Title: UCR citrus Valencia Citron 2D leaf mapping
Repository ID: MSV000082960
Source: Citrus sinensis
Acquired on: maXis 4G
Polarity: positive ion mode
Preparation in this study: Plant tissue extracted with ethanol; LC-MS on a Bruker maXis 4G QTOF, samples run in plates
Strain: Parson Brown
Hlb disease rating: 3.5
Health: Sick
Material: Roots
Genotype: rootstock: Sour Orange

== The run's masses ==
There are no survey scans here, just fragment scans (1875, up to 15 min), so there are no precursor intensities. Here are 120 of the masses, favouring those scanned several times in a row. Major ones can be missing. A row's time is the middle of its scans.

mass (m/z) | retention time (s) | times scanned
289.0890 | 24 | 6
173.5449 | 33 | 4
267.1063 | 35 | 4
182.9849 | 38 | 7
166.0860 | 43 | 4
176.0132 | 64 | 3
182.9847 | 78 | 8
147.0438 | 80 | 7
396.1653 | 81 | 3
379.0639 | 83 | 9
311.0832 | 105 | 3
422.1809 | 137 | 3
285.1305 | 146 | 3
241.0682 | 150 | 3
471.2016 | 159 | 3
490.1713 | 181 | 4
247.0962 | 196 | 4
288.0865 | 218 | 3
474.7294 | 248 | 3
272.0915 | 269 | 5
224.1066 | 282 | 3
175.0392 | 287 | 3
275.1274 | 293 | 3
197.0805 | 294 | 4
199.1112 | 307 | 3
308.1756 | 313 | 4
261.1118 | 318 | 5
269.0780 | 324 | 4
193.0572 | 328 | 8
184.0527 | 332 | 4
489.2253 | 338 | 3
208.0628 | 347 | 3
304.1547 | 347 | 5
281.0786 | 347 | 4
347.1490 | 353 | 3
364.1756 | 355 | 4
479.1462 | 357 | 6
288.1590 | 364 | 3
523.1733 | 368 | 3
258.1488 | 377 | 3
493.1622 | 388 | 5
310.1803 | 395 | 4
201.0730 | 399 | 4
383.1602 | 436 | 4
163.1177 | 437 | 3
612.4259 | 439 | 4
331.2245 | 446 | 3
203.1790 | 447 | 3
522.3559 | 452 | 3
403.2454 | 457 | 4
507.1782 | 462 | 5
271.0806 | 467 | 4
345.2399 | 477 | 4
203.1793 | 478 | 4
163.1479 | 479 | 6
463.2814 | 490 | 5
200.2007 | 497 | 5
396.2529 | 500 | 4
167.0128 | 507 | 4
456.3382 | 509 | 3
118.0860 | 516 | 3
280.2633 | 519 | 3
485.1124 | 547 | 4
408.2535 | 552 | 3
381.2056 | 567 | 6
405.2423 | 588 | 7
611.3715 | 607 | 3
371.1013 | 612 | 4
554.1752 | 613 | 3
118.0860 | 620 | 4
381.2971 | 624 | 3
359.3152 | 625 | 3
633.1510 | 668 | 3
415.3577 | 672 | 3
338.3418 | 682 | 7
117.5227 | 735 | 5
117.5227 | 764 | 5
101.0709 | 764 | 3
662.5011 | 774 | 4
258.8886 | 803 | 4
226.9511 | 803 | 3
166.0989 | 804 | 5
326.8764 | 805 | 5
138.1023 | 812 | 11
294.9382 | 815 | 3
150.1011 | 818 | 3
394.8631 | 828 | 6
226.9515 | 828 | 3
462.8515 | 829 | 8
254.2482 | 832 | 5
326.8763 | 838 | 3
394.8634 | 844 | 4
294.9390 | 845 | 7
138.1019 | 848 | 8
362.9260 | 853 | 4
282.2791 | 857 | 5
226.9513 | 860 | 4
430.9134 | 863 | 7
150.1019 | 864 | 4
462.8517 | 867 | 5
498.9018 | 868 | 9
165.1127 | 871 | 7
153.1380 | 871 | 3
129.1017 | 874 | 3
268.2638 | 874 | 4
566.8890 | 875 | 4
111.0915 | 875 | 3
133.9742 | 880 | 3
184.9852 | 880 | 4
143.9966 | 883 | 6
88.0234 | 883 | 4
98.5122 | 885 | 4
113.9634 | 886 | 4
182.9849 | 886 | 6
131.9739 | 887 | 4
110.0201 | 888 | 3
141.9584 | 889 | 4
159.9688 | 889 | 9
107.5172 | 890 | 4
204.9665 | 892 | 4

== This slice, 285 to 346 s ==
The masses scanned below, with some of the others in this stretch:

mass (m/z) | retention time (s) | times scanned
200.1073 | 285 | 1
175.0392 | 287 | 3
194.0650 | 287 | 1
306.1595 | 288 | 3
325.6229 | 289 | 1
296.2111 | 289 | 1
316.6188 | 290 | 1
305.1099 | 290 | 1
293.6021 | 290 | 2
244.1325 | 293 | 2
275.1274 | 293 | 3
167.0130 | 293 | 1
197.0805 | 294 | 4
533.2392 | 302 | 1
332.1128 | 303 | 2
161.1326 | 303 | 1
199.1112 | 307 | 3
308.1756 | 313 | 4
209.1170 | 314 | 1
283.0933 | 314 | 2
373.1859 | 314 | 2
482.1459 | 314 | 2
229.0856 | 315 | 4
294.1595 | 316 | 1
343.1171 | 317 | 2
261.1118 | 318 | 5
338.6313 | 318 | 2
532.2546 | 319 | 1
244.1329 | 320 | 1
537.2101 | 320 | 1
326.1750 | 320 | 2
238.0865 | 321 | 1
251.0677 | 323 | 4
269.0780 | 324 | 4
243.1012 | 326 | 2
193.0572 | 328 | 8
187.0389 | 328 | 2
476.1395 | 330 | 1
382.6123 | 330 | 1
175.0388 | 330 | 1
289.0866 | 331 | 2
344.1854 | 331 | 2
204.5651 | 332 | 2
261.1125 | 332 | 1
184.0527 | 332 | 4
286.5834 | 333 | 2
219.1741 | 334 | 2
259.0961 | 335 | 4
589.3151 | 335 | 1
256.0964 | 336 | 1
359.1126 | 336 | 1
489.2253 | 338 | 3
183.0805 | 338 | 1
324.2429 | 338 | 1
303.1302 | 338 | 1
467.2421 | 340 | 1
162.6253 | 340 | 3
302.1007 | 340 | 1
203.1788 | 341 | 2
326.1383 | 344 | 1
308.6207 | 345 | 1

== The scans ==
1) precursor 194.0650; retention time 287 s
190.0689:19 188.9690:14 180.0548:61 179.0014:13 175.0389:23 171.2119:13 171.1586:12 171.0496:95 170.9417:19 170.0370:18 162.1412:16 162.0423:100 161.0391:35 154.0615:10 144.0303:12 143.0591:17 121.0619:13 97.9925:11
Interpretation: Unassigned.

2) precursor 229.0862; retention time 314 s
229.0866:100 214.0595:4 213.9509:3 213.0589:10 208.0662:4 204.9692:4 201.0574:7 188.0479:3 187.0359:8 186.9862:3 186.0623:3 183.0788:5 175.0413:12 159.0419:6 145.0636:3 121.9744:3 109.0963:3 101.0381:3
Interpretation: The ion is C14H13O3+.

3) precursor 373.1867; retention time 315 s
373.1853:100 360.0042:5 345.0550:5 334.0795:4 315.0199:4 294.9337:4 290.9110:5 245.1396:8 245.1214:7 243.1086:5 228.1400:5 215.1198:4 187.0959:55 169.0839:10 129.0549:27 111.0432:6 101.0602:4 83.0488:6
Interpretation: The ion is C18H29O8+. A better scan would help confirm this. Confidence 0.94.
Assigned peaks: 83.0488: C5H7O+; 101.0602: C5H9O2+; 111.0432: C6H7O2+; 129.0549: C6H9O3+; 187.0959: C9H15O4+; 243.1086: C8H19O8+; 245.1396: C12H21O5+; 373.1853: precursor

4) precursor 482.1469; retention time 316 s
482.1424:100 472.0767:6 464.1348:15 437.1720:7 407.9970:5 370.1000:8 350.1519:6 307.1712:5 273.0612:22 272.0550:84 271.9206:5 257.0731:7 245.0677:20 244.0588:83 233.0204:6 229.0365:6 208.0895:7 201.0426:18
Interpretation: Likely formula C25H23NO9 ([M+H]+, ion C25H24NO9+). A better scan would help confirm this. Confidence 0.85.
Assigned peaks: 244.0588: C13H10NO4+; 272.0550: C14H10NO5+; 464.1348: C25H22NO8+ (H2O lost); 482.1424: precursor

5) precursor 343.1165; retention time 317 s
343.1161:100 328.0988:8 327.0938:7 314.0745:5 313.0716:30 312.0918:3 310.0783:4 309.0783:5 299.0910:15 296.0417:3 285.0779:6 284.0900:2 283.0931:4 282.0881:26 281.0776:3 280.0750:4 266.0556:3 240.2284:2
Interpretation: Likely formula C19H18O6 ([M+H]+, ion C19H19O6+). Confidence 0.95. Class: Flavonoids.
Assigned peaks: 285.0779: C16H13O5+ (C3H6O lost); 299.0910: C17H15O5+ (C2H4O lost); 313.0716: C17H13O6+ (C2H6 lost); 343.1161: precursor

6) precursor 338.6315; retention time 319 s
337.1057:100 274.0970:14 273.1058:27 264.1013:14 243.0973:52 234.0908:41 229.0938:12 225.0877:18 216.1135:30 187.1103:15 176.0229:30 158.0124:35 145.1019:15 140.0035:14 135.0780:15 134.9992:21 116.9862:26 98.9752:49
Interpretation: Unknown.

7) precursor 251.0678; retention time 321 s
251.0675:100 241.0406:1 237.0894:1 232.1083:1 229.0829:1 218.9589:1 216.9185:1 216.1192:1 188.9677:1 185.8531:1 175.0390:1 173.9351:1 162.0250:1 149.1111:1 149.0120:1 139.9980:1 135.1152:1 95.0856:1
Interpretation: The ion is C14H12NaO3+. Another ion of the same compound would help confirm this.

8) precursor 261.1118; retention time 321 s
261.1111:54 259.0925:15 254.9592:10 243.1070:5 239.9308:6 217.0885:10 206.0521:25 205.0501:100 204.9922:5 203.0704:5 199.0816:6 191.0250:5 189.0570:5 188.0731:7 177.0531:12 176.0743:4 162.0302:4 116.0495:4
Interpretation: Likely formula C15H16O4 ([M+H]+, ion C15H17O4+). Confidence 0.87.
Assigned peaks: 177.0531: C10H9O3+ (C5H8O lost); 203.0704: C12H11O3+ (C3H6O lost); 205.0501: C11H9O4+ (C4H8 lost); 261.1111: precursor

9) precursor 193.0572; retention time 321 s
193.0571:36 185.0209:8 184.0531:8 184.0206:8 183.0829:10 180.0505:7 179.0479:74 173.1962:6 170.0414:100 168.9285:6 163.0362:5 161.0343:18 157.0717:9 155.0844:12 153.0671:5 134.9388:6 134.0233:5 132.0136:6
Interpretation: Probably not a sample metabolite as such: calcium adduct ion, CaC6H17O2S+. Confidence 0.65.

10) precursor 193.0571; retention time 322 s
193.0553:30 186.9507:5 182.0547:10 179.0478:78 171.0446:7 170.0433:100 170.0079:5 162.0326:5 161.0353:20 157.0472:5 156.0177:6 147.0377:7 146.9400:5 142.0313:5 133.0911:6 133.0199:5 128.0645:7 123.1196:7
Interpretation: Probably not a sample metabolite as such: calcium adduct ion, CaC6H17O2S+. Confidence 0.65.

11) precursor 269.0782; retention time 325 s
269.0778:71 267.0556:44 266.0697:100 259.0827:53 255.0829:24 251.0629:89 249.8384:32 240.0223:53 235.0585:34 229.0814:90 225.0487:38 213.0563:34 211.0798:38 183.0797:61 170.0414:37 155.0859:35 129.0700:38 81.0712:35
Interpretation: Tentative composition C14H14NaO4+. A better scan would help confirm this. Some main peaks are unassigned, so the spectrum may be mixed.

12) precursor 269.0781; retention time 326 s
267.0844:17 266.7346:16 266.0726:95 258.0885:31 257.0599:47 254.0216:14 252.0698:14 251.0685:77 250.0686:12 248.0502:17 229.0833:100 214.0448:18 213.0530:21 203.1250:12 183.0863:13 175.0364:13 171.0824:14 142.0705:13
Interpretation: Tentative composition C14H14NaO4+. A better scan would help confirm this. Some main peaks are unassigned, so the spectrum may be mixed.

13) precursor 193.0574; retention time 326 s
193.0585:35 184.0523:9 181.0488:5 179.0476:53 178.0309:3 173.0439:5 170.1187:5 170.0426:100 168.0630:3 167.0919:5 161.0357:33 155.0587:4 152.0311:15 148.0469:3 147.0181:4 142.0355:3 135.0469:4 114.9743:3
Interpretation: Probably not a sample metabolite as such: calcium adduct ion, CaC6H17O2S+. Confidence 0.65.

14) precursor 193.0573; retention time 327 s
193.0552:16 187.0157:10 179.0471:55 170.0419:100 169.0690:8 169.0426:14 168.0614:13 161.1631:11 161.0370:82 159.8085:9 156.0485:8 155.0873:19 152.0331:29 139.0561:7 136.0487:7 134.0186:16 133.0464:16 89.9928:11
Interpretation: Probably not a sample metabolite as such: calcium adduct ion, CaC6H17O2S+. Confidence 0.60.

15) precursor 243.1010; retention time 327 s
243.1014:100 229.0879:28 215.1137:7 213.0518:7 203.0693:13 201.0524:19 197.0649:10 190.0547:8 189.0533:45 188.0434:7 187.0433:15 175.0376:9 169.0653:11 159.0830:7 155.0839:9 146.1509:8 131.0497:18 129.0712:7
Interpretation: The ion is C15H15O3+.

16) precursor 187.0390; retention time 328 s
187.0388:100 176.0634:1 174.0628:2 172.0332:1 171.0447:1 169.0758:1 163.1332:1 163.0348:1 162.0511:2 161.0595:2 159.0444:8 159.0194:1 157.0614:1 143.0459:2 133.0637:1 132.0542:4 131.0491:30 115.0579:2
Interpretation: Likely formula C11H6O3 ([M+H]+, ion C11H7O3+). A better scan would help confirm this. Confidence 0.81.
Possible structures for C11H6O3 [M+H]+ (probability): angelicin, O=c1ccc2ccc3occc3c2o1 18%; Pseudoisopsoralen, O=c1ccc2ccc3ccoc3c2o1 9%; Psoralen, O=c1ccc2cc3ccoc3cc2o1 7%; pyrano[3,2-b][1]benzofuran-2-one, O=c1ccc2oc3ccccc3c2o1 7%; furo[2,3-f]chromen-9-one, O=c1ccoc2ccc3ccoc3c12 6%; other 53%
Assigned peaks: 131.0491: C9H7O+ (C2O2 lost); 159.0444: C10H7O2+ (CO lost); 187.0388: precursor

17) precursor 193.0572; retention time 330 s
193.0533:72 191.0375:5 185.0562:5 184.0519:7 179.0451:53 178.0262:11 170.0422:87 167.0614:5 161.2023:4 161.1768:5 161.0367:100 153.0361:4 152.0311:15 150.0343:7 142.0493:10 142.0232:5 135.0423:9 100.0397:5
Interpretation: Probably not a sample metabolite as such: calcium adduct ion, CaC6H17O2S+. Confidence 0.65.

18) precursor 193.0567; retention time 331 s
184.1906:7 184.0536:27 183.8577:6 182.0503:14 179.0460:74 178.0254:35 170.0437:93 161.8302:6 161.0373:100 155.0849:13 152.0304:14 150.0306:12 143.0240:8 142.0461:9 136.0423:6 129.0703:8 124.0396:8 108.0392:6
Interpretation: Probably not a sample metabolite as such: calcium adduct ion, CaC6H17O2S+. Confidence 0.59.

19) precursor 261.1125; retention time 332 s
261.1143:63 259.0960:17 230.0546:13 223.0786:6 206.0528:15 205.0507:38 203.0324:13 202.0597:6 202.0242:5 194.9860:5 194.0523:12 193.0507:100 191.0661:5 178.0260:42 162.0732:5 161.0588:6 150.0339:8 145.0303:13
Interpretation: Likely formula C15H16O4 ([M+H]+, ion C15H17O4+). A better scan would help confirm this. Confidence 0.78.
Possible structures for C15H16O4 [M+H]+ (probability): 5-hydroxy-7-methoxy-6-(3-methylbut-2-enyl)chromen-2-one, COc1cc2oc(=O)ccc2c(O)c1CC=C(C)C 16%; other 84%
Assigned peaks: 161.0588: C10H9O2+; 193.0507: C10H9O4+ (C5H8 lost); 203.0324: C11H7O4+ (C4H10 lost); 205.0507: C11H9O4+ (C4H8 lost); 261.1143: precursor

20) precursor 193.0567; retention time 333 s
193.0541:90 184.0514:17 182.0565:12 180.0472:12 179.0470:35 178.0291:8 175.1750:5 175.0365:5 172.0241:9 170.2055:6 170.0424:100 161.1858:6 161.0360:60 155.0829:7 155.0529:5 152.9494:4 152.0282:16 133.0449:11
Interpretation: Probably not a sample metabolite as such: calcium adduct ion, CaC6H17O2S+. Confidence 0.59.

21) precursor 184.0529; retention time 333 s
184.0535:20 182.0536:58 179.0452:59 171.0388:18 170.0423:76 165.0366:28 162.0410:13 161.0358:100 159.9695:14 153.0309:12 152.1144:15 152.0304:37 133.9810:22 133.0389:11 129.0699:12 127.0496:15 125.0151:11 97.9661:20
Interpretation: Not annotated.

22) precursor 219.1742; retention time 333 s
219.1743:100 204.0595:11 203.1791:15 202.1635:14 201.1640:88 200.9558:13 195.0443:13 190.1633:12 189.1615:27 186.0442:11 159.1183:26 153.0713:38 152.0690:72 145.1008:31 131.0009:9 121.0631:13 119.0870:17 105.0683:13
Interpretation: The ion is C15H23O+.

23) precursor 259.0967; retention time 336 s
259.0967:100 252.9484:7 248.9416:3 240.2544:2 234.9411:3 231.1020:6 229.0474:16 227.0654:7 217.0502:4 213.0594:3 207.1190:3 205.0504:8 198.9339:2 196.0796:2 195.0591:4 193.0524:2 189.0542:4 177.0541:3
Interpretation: The ion is C15H15O4+.

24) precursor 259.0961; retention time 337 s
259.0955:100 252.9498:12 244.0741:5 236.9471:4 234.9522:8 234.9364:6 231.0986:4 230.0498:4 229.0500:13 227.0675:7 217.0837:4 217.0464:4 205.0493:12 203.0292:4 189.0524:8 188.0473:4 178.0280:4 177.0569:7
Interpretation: The ion is C15H15O4+.

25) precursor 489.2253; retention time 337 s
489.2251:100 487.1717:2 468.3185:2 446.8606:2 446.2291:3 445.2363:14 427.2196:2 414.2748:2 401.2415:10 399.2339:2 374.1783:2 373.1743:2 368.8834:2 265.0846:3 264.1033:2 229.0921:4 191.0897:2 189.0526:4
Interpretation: Likely formula C28H34O6 ([M+Na]+, ion C28H34NaO6+). A better scan would help confirm this. Confidence 0.81.
Assigned peaks: 191.0897: C8H15O5+; 373.1743: C23H26NaO3+; 401.2415: C26H34NaO2+ (C2O4 lost); 445.2363: C27H34NaO4+ (CO2 lost); 489.2251: precursor

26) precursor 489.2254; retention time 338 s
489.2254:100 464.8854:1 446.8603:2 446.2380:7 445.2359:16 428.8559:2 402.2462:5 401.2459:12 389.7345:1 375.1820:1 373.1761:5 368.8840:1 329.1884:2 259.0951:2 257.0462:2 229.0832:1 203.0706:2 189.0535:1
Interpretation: Likely formula C28H34O6 ([M+Na]+, ion C28H34NaO6+). A better scan would help confirm this. Confidence 0.81.
Assigned peaks: 203.0706: C12H11O3+; 229.0832: C12H14NaO3+; 257.0462: C14H9O5+; 445.2359: C27H34NaO4+ (CO2 lost); 489.2254: precursor

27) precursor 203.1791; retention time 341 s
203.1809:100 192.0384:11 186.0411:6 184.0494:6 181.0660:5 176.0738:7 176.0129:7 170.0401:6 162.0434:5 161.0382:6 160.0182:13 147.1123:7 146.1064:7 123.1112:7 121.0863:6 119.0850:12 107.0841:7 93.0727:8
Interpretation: Tentative composition C15H23+.

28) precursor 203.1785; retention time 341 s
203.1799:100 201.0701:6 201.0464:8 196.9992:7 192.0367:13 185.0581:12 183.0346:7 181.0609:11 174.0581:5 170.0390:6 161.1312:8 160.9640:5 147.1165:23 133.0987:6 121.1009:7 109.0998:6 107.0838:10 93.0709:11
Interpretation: Tentative composition C15H23+.

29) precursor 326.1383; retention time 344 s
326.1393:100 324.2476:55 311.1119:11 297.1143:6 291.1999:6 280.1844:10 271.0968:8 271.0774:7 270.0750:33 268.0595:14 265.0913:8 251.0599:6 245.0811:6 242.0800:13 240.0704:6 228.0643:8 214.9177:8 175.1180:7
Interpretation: Tentative composition C19H20NO4+.

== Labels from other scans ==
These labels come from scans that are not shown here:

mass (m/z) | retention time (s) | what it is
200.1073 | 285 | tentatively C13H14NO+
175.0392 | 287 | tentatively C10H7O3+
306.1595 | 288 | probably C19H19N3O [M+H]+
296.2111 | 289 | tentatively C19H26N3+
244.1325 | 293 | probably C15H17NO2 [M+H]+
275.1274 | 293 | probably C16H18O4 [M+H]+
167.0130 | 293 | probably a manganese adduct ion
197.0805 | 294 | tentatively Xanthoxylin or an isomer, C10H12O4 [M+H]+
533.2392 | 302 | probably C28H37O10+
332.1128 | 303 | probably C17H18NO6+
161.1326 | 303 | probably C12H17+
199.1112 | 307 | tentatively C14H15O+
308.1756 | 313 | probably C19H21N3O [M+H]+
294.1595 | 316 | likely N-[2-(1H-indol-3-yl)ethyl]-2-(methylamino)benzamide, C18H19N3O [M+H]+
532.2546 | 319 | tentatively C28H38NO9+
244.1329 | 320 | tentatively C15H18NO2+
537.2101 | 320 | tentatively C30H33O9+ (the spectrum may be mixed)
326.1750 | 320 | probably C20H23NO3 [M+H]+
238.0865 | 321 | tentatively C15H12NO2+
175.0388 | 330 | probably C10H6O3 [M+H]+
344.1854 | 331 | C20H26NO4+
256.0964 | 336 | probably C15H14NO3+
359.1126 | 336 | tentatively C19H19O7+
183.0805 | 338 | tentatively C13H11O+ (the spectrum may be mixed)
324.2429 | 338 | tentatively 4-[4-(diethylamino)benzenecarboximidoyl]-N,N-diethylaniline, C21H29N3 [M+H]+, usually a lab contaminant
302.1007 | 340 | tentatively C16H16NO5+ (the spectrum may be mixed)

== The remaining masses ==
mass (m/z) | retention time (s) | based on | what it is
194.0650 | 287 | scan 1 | unlabelled
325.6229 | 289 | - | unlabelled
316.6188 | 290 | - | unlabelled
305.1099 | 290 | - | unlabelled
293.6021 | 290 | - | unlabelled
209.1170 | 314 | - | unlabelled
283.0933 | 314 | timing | probably [M+Na]+ of the molecule that gives 261.1118 (C15H16O4)
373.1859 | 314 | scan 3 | probably C18H29O8+
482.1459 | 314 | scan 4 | probably C25H23NO9 [M+H]+
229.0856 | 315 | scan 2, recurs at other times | probably C14H13O3+ (perhaps background, or a peak's tail)
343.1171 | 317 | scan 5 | probably C19H18O6 [M+H]+
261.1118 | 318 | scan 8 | probably C15H16O4 [M+H]+
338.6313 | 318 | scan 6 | unlabelled
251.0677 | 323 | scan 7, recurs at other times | probably C14H12NaO3+ (perhaps background, or a peak's tail)
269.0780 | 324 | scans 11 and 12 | tentatively C14H14NaO4+ (the spectrum may be mixed)
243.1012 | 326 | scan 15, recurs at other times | probably C15H15O3+ (perhaps background, or a peak's tail)
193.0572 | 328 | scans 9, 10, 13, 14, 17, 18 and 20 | probably a calcium adduct ion
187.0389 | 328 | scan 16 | probably C11H6O3 [M+H]+
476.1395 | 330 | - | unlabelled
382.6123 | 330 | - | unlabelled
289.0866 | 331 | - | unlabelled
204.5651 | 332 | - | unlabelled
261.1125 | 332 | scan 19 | probably C15H16O4 [M+H]+
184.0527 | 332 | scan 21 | unlabelled
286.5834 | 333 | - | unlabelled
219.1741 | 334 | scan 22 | probably C15H23O+
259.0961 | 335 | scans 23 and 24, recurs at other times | probably C15H15O4+ (perhaps background, or a peak's tail)
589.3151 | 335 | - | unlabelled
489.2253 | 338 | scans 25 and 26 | probably C28H34O6 [M+Na]+
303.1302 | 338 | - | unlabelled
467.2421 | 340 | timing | probably [M+H]+ of the molecule that gives 489.2253 (C28H34O6)
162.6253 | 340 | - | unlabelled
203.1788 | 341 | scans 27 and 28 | tentatively C15H23+
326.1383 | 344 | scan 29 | tentatively C19H20NO4+
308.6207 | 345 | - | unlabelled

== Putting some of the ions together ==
- At 318 s, 2 masses probably come from one molecule, C15H16O4: 261.1118 [M+H]+ and 283.0933 [M+Na]+.
- At 338 s, 2 masses probably come from one molecule, C28H34O6: 489.2253 [M+Na]+ and 467.2421 [M+H]+.